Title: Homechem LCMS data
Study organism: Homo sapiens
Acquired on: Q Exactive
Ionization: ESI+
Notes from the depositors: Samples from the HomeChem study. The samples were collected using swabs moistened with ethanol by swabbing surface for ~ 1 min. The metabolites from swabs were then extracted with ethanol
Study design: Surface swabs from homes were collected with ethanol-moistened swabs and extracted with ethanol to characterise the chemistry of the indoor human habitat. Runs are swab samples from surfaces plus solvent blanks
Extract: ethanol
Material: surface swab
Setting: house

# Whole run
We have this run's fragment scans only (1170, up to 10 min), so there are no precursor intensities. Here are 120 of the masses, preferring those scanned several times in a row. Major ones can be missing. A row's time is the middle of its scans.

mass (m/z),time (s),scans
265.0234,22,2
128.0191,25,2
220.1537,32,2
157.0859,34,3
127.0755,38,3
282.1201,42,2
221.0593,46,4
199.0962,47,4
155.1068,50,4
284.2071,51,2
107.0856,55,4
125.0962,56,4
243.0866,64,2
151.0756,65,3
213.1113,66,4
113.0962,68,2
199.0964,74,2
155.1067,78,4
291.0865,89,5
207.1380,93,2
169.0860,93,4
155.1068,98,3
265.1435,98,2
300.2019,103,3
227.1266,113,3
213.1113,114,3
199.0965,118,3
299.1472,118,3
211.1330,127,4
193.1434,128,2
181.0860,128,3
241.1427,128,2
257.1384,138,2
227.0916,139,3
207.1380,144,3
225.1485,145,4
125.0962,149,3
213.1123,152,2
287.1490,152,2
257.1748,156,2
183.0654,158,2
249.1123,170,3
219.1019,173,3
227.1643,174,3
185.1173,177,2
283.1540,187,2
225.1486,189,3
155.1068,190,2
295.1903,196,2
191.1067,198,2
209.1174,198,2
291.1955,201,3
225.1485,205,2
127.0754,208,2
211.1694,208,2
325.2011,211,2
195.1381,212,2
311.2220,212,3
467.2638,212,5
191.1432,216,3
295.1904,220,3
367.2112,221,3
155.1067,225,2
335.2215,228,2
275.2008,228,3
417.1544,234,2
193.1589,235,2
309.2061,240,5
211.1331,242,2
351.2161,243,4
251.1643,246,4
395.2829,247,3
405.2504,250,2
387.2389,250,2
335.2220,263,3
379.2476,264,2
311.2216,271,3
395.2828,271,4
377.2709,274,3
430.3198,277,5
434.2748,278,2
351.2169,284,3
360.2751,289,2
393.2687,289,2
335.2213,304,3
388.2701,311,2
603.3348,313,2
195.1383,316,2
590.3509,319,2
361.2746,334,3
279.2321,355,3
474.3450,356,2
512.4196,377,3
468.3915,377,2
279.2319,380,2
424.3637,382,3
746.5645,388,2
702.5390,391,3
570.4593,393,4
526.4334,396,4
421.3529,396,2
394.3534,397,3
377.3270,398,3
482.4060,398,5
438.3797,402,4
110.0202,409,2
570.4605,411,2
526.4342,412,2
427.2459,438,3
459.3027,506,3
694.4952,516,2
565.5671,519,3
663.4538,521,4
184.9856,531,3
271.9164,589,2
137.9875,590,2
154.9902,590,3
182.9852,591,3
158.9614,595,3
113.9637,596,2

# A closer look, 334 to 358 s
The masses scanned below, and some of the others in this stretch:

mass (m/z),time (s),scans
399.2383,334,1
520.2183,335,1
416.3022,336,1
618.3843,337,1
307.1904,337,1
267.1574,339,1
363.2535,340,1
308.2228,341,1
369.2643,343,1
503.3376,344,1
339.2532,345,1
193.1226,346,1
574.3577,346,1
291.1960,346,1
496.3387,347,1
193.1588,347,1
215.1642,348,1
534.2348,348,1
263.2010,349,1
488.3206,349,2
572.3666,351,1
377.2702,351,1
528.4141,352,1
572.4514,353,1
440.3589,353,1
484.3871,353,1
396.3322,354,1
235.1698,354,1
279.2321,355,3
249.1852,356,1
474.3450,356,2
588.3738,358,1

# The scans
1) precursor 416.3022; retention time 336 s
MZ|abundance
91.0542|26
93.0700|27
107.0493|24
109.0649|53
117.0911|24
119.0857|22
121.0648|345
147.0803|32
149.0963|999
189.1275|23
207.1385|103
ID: Best ion formula, uncertain: C22H42NO6+. Confidence 0.67.
Annotated peaks: 109.0649 C7H9O+; 121.0648 C8H9O+; 149.0963 C10H13O+; 207.1385 C13H19O2+

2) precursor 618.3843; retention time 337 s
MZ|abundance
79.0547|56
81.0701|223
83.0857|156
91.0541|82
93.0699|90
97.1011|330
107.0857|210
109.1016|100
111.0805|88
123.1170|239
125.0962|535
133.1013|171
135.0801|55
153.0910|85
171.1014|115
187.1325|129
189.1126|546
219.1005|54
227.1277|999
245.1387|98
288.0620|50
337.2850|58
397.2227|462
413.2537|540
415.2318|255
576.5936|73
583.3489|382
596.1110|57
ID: Best ion formula, uncertain: C31H56NO11+.
Annotated peaks: 79.0547 C6H7+; 81.0701 C6H9+; 83.0857 C6H11+; 91.0541 C7H7+; 93.0699 C7H9+; 97.1011 C7H13+; 107.0857 C8H11+; 109.1016 C8H13+; 111.0805 C7H11O+; 123.1170 C9H15+; 125.0962 C8H13O+; 133.1013 C10H13+; 135.0801 C9H11O+; 153.0910 C9H13O2+; 171.1014 C9H15O3+; 187.1325 C10H19O3+; 189.1126 C9H17O4+; 227.1277 C12H19O4+; 245.1387 C12H21O5+; 397.2227 C21H33O7+; 413.2537 C22H37O7+; 415.2318 C21H35O8+; 583.3489 C31H51O10+ (loss of H2O + NH3)

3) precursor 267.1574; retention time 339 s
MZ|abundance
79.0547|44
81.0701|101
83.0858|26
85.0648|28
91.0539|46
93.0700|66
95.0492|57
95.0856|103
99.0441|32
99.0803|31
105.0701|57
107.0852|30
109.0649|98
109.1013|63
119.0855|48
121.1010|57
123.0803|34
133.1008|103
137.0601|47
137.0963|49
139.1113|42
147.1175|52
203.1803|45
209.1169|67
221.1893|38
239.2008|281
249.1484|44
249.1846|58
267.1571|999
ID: Composition C13H24NaO4+; not identified further. Another ion of the same compound would help confirm this. Confidence 0.93.
Annotated peaks: 79.0547 C6H7+; 81.0701 C6H9+ (loss of C7H15NaO4); 83.0858 C6H11+ (loss of C7H13NaO4); 85.0648 C5H9O+ (loss of C8H15NaO3); 91.0539 C7H7+; 93.0700 C7H9+; 95.0492 C6H7O+; 95.0856 C7H11+ (loss of C6H13NaO4); 99.0441 C5H7O2+ (loss of C8H17NaO2); 99.0803 C6H11O+ (loss of C7H13NaO3); 105.0701 C8H9+; 107.0852 C8H11+; 109.0649 C7H9O+; 109.1013 C8H13+ (loss of C5H11NaO4); 119.0855 C9H11+; 121.1010 C9H13+; 123.0803 C8H11O+; 133.1008 C10H13+; 137.0601 C8H9O2+; 137.0963 C9H13O+; 139.1113 C9H15O+ (loss of C4H9NaO3); 147.1175 C11H15+; 267.1571 precursor

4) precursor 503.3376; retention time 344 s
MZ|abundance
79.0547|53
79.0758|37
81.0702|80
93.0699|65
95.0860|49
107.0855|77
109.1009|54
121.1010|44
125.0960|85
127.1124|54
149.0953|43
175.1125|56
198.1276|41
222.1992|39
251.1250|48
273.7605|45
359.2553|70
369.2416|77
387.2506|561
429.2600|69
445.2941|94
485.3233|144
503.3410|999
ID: Small ions: 127.1124 C8H15O+, 125.0960 C8H13O+, 121.1010 C9H13+, 109.1009 C8H13+, 107.0855 C8H11+, 95.0860 C7H11+, 93.0699 C7H9+, 81.0702 C6H9+, 79.0547 C6H7+.

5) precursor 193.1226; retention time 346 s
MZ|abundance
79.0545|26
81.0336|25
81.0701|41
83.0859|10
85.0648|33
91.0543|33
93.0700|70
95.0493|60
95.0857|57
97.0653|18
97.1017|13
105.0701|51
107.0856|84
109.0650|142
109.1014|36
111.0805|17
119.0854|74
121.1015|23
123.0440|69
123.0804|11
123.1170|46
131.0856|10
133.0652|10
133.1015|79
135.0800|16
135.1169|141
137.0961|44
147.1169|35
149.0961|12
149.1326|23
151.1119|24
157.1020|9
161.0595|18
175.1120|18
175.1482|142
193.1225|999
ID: Composition C12H17O2+; not identified further. Confidence 1.00.
Annotated peaks: 79.0545 C6H7+ (loss of C6H10O2); 81.0336 C5H5O+ (loss of C7H12O); 81.0701 C6H9+ (loss of C6H8O2); 83.0859 C6H11+ (loss of C6H6O2); 85.0648 C5H9O+ (loss of C7H8O); 91.0543 C7H7+ (loss of C5H10O2); 93.0700 C7H9+ (loss of C5H8O2); 95.0493 C6H7O+ (loss of C6H10O); 95.0857 C7H11+ (loss of C5H6O2); 97.0653 C6H9O+ (loss of C6H8O); 97.1017 C7H13+ (loss of C5H4O2); 105.0701 C8H9+ (loss of C4H8O2); 107.0856 C8H11+ (loss of C4H6O2); 109.0650 C7H9O+ (loss of C5H8O); 109.1014 C8H13+ (loss of C4H4O2); 111.0805 C7H11O+ (loss of C5H6O); 119.0854 C9H11+ (loss of C3H6O2); 121.1015 C9H13+ (loss of C3H4O2); 123.0440 C7H7O2+ (loss of C5H10); 123.0804 C8H11O+ (loss of C4H6O); 123.1170 C9H15+ (loss of C3H2O2); 131.0856 C10H11+ (loss of C2H6O2); 133.0652 C9H9O+ (loss of C3H8O); 133.1015 C10H13+ (loss of C2H4O2); 135.0800 C9H11O+ (loss of C3H6O); 135.1169 C10H15+ (loss of C2H2O2); 137.0961 C9H13O+ (loss of C3H4O); 147.1169 C11H15+ (loss of CH2O2); 149.0961 C10H13O+ (loss of C2H4O); 149.1326 C11H17+ (loss of CO2); 151.1119 C10H15O+ (loss of C2H2O); 157.1020 C12H13+ (loss of 2 H2O); 175.1120 C12H15O+ (loss of H2O); 193.1225 precursor

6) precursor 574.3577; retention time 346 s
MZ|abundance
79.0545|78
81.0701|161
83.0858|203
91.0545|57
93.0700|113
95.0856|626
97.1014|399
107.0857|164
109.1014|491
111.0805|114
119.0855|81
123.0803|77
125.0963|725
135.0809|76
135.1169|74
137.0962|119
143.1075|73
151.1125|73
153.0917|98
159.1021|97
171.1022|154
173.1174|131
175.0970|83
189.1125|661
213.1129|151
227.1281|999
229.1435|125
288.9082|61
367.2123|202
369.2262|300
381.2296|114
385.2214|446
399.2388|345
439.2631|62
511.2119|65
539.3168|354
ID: Best ion formula, uncertain: C29H52NO10+. Another ion of the same compound would help confirm this. Confidence 0.59.
Annotated peaks: 79.0545 C6H7+; 81.0701 C6H9+; 83.0858 C6H11+; 91.0545 C7H7+; 93.0700 C7H9+; 95.0856 C7H11+; 97.1014 C7H13+; 107.0857 C8H11+; 109.1014 C8H13+; 111.0805 C7H11O+; 119.0855 C9H11+; 123.0803 C8H11O+; 125.0963 C8H13O+; 135.0809 C9H11O+; 135.1169 C10H15+; 137.0962 C9H13O+; 143.1075 C8H15O2+; 151.1125 C10H15O+; 153.0917 C9H13O2+; 159.1021 C8H15O3+; 171.1022 C9H15O3+; 173.1174 C9H17O3+; 175.0970 C8H15O4+; 189.1125 C9H17O4+; 213.1129 C11H17O4+; 227.1281 C12H19O4+; 229.1435 C12H21O4+; 367.2123 C20H31O6+; 369.2262 C20H33O6+; 385.2214 C20H33O7+ (loss of C9H19NO3); 399.2388 C21H35O7+ (loss of C8H17NO3)

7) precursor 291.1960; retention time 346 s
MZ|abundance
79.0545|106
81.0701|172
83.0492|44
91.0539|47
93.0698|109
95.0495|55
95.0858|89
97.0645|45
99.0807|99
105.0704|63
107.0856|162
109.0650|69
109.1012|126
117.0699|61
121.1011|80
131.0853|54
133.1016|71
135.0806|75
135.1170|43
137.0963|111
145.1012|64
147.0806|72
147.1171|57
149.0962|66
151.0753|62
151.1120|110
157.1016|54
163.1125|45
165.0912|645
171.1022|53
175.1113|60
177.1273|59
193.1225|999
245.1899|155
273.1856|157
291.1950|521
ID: Composition C18H27O3+; not identified further. Confidence 0.99.
Annotated peaks: 79.0545 C6H7+; 81.0701 C6H9+; 83.0492 C5H7O+; 91.0539 C7H7+; 93.0698 C7H9+ (loss of C11H18O3); 95.0495 C6H7O+ (loss of C12H20O2); 95.0858 C7H11+ (loss of C11H16O3); 97.0645 C6H9O+ (loss of C12H18O2); 99.0807 C6H11O+ (loss of C12H16O2); 105.0704 C8H9+ (loss of C10H18O3); 107.0856 C8H11+ (loss of C10H16O3); 109.0650 C7H9O+ (loss of C11H18O2); 109.1012 C8H13+ (loss of C10H14O3); 117.0699 C9H9+ (loss of C9H18O3); 121.1011 C9H13+ (loss of C9H14O3); 131.0853 C10H11+ (loss of C8H16O3); 133.1016 C10H13+ (loss of C8H14O3); 135.0806 C9H11O+ (loss of C9H16O2); 135.1170 C10H15+ (loss of C8H12O3); 137.0963 C9H13O+ (loss of C9H14O2); 145.1012 C11H13+ (loss of C7H14O3); 147.0806 C10H11O+ (loss of C8H16O2); 147.1171 C11H15+ (loss of C7H12O3); 149.0962 C10H13O+ (loss of C8H14O2); 151.0753 C9H11O2+ (loss of C9H16O); 151.1120 C10H15O+ (loss of C8H12O2); 157.1016 C12H13+ (loss of C6H14O3); 163.1125 C11H15O+ (loss of C7H12O2); 165.0912 C10H13O2+ (loss of C8H14O); 171.1022 C9H15O3+ (loss of C9H12); 175.1113 C12H15O+ (loss of C6H12O2); 177.1273 C12H17O+ (loss of C6H10O2); 193.1225 C12H17O2+ (loss of C6H10O); 245.1899 C17H25O+ (loss of CH2O2); 273.1856 C18H25O2+ (loss of H2O); 291.1950 precursor

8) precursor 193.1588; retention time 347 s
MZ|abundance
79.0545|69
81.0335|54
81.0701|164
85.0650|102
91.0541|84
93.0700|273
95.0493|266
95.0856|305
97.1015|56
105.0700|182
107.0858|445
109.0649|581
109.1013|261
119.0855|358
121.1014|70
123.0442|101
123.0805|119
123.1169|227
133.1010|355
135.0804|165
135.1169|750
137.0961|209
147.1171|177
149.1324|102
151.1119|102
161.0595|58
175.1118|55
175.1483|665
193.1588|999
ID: Composition C13H21O+; not identified further. Confidence 1.00.
Annotated peaks: 79.0545 C6H7+ (loss of C7H14O); 81.0335 C5H5O+ (loss of C8H16); 81.0701 C6H9+ (loss of C7H12O); 85.0650 C5H9O+ (loss of C8H12); 91.0541 C7H7+ (loss of C6H14O); 93.0700 C7H9+ (loss of C6H12O); 95.0493 C6H7O+ (loss of C7H14); 95.0856 C7H11+ (loss of C6H10O); 97.1015 C7H13+ (loss of C6H8O); 105.0700 C8H9+ (loss of C5H12O); 107.0858 C8H11+ (loss of C5H10O); 109.0649 C7H9O+ (loss of C6H12); 109.1013 C8H13+ (loss of C5H8O); 119.0855 C9H11+ (loss of C4H10O); 121.1014 C9H13+ (loss of C4H8O); 123.0805 C8H11O+ (loss of C5H10); 123.1169 C9H15+ (loss of C4H6O); 133.1010 C10H13+ (loss of C3H8O); 135.0804 C9H11O+ (loss of C4H10); 135.1169 C10H15+ (loss of C3H6O); 137.0961 C9H13O+ (loss of C4H8); 147.1171 C11H15+ (loss of C2H6O); 149.1324 C11H17+ (loss of C2H4O); 151.1119 C10H15O+ (loss of C3H6); 175.1483 C13H19+ (loss of H2O); 193.1588 precursor
Chance of each structure for C13H20O [M+H]+: Ionone, CC(=O)C=CC1C(C)=CCCC1(C)C 0.39; pseudoionone, CC(=O)C=CC=C(C)CCC=C(C)C 0.10; 7-methyl-4-propan-2-yl-1,3,3a,4,5,7a-hexahydroinden-2-one, CC1=CCC(C(C)C)C2CC(=O)CC12 0.04; something else 0.47

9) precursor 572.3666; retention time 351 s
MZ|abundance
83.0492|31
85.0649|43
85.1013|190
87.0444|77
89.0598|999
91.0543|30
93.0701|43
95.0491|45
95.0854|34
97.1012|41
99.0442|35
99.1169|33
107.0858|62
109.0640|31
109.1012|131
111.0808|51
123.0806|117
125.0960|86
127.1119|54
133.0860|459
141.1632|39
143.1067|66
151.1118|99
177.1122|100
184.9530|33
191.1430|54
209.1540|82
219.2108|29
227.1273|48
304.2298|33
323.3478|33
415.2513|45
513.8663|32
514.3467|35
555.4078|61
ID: Small ions: 151.1118 C10H15O+, 143.1067 C8H15O2+, 133.0860 C6H13O3+, 127.1119 C8H15O+, 125.0960 C8H13O+, 123.0806 C8H11O+, 111.0808 C7H11O+, 109.1012 C8H13+, 107.0858 C8H11+, 89.0598 C4H9O2+, 87.0444 C4H7O2+, 85.1013 C6H13+. Often a marker: 133.0860 (polyethylene glycol unit), 89.0598 (polyethylene glycol unit); isomers are possible.

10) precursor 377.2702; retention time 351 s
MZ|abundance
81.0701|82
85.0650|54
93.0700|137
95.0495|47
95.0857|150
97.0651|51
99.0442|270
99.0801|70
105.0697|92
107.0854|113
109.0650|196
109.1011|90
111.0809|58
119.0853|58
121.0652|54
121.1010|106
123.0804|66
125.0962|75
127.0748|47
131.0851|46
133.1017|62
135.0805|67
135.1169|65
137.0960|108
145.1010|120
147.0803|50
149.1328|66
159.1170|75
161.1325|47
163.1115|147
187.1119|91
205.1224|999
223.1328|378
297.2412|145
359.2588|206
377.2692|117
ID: Losses from the precursor: H2O to 359.2588. Candidate ion formulas, none certain: C23H37O4+, score 0.84. Assuming C23H37O4+: fragment formulas: 359.2588 C23H35O3+, 223.1328 C13H19O3+, 205.1224 C13H17O2+, 187.1119 C13H15O+, 163.1115 C11H15O+, 161.1325 C12H17+, 159.1170 C12H15+, 149.1328 C11H17+, 147.0803 C10H11O+, 145.1010 C11H13+, 137.0960 C9H13O+, 135.1169 C10H15+, 135.0805 C9H11O+, 133.1017 C10H13+, 131.0851 C10H11+, 127.0748 C7H11O2+, 125.0962 C8H13O+, 123.0804 C8H11O+, 121.1010 C9H13+, 121.0652 C8H9O+, 119.0853 C9H11+, 111.0809 C7H11O+, 109.1011 C8H13+, 109.0650 C7H9O+, 107.0854 C8H11+, 105.0697 C8H9+, 99.0801 C6H11O+, 99.0442 C5H7O2+, 97.0651 C6H9O+, 95.0857 C7H11+, 95.0495 C6H7O+, 93.0700 C7H9+, 85.0650 C5H9O+, 81.0701 C6H9+.

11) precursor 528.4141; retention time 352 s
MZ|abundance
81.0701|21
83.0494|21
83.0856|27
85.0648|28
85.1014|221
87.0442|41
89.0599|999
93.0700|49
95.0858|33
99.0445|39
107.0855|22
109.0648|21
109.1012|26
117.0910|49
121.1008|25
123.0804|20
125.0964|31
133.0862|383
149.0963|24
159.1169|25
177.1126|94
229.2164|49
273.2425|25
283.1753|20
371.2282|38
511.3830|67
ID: Small ions: 133.0862 C6H13O3+, 89.0599 C4H9O2+, 85.1014 C6H13+. Often a marker: 133.0862 (polyethylene glycol unit), 89.0599 (polyethylene glycol unit); isomers are possible.

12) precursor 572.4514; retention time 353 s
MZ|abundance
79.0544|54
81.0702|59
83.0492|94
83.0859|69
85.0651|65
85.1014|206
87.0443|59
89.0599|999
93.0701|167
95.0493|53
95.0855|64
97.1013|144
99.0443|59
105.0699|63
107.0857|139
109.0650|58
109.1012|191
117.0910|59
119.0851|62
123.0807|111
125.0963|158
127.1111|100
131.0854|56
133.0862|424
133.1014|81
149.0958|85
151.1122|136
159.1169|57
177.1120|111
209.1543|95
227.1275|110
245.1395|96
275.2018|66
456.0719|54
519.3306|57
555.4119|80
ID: Candidate ion formulas, none certain: C32H62NO7+, score 0.65. Assuming C32H62NO7+: assigned ions: 227.1275 C12H19O4+, 209.1543 C13H21O2+, 159.1169 C12H15+, 151.1122 C10H15O+, 149.0958 C10H13O+, 133.1014 C10H13+, 131.0854 C10H11+, 127.1111 C8H15O+, 125.0963 C8H13O+, 123.0807 C8H11O+, 119.0851 C9H11+, 117.0910 C6H13O2+, 109.1012 C8H13+, 109.0650 C7H9O+, 107.0857 C8H11+, 105.0699 C8H9+, 99.0443 C5H7O2+, 97.1013 C7H13+, 95.0855 C7H11+, 95.0493 C6H7O+, 93.0701 C7H9+, 87.0443 C4H7O2+, 85.1014 C6H13+, 85.0651 C5H9O+, 83.0859 C6H11+, 83.0492 C5H7O+, 81.0702 C6H9+, 79.0544 C6H7+.

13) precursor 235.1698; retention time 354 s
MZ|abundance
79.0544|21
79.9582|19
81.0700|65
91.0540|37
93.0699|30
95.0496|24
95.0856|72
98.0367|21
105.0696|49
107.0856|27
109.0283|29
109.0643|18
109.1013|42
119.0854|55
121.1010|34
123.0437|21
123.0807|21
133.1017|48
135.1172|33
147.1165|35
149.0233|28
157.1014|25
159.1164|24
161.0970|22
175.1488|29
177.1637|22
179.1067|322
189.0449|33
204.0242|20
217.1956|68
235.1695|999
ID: Tentatively 3,5-Ditert-butyl-4-hydroxybenzaldehyde, CC(C)(C)c1cc(C=O)cc(C(C)(C)C)c1O (C15H22O2, [M+H]+). Confidence 0.66.
Annotated peaks: 79.0544 C6H7+ (loss of C9H16O2); 81.0700 C6H9+ (loss of C9H14O2); 91.0540 C7H7+ (loss of C8H16O2); 93.0699 C7H9+ (loss of C8H14O2); 95.0496 C6H7O+ (loss of C9H16O); 95.0856 C7H11+ (loss of C8H12O2); 105.0696 C8H9+ (loss of C7H14O2); 107.0856 C8H11+ (loss of C7H12O2); 109.0283 C6H5O2+ (loss of C9H18); 109.0643 C7H9O+ (loss of C8H14O); 109.1013 C8H13+ (loss of C7H10O2); 119.0854 C9H11+ (loss of C6H12O2); 121.1010 C9H13+ (loss of C6H10O2); 123.0437 C7H7O2+ (loss of C8H16); 123.0807 C8H11O+ (loss of C7H12O); 133.1017 C10H13+ (loss of C5H10O2); 135.1172 C10H15+ (loss of C5H8O2); 147.1165 C11H15+ (loss of C4H8O2); 157.1014 C12H13+; 159.1164 C12H15+ (loss of C3H8O2); 161.0970 C11H13O+ (loss of C4H10O); 175.1488 C13H19+ (loss of C2H4O2); 177.1637 C13H21+ (loss of C2H2O2); 179.1067 C11H15O2+ (loss of C4H8); 235.1695 precursor
Chance of each structure for C15H22O2 [M+H]+: 3,5-Ditert-butyl-4-hydroxybenzaldehyde, CC(C)(C)c1cc(C=O)cc(C(C)(C)C)c1O 0.66; 3,5-Di-tert-butylsalicylaldehyde, CC(C)(C)c1cc(C=O)c(O)c(C(C)(C)C)c1 0.07; something else 0.27

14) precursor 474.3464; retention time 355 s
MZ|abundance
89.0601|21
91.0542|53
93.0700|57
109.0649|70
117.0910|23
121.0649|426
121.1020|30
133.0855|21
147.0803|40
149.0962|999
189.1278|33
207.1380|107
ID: Small ions: 149.0962 C10H13O+, 121.0649 C8H9O+, 109.0649 C7H9O+, 93.0700 C7H9+, 91.0542 C7H7+.

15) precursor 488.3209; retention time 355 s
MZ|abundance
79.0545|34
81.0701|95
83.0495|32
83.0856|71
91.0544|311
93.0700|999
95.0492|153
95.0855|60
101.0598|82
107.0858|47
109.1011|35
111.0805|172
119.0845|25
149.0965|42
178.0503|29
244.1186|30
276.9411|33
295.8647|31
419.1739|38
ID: Small ions: 111.0805 C7H11O+, 101.0598 C5H9O2+, 95.0855 C7H11+, 95.0492 C6H7O+, 93.0700 C7H9+, 91.0544 C7H7+, 83.0856 C6H11+, 81.0701 C6H9+. Often a marker: 91.0544 (benzyl or tropylium); isomers are possible. Candidate ion formulas, none certain: C25H46NO8+, score 0.21.

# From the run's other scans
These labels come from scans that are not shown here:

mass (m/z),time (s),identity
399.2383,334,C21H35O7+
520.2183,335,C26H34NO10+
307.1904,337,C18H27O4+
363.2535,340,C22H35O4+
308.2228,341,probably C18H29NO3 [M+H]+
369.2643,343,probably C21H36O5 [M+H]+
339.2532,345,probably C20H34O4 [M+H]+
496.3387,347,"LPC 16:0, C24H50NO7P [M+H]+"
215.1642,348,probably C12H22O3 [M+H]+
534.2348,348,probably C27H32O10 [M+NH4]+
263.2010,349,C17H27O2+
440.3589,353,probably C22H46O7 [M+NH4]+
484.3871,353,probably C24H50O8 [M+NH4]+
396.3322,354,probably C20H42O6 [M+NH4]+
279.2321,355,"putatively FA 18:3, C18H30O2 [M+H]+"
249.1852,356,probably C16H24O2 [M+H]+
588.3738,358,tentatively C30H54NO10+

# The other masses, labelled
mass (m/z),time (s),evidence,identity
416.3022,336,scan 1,tentatively C22H42NO6+
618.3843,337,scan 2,tentatively C31H56NO11+
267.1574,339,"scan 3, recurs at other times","probably C13H24NaO4+ (perhaps background, or a peak's tail)"
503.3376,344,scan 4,unassigned
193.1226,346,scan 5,C12H17O2+
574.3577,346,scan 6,tentatively C29H52NO10+
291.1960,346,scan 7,C18H27O3+
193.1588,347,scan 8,C13H21O+
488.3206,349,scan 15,unassigned
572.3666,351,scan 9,unassigned
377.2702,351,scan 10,unassigned
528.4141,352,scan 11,unassigned
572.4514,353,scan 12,unassigned
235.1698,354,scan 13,"tentatively 3,5-Ditert-butyl-4-hydroxybenzaldehyde, C15H22O2 [M+H]+, usually a lab contaminant"
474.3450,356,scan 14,unassigned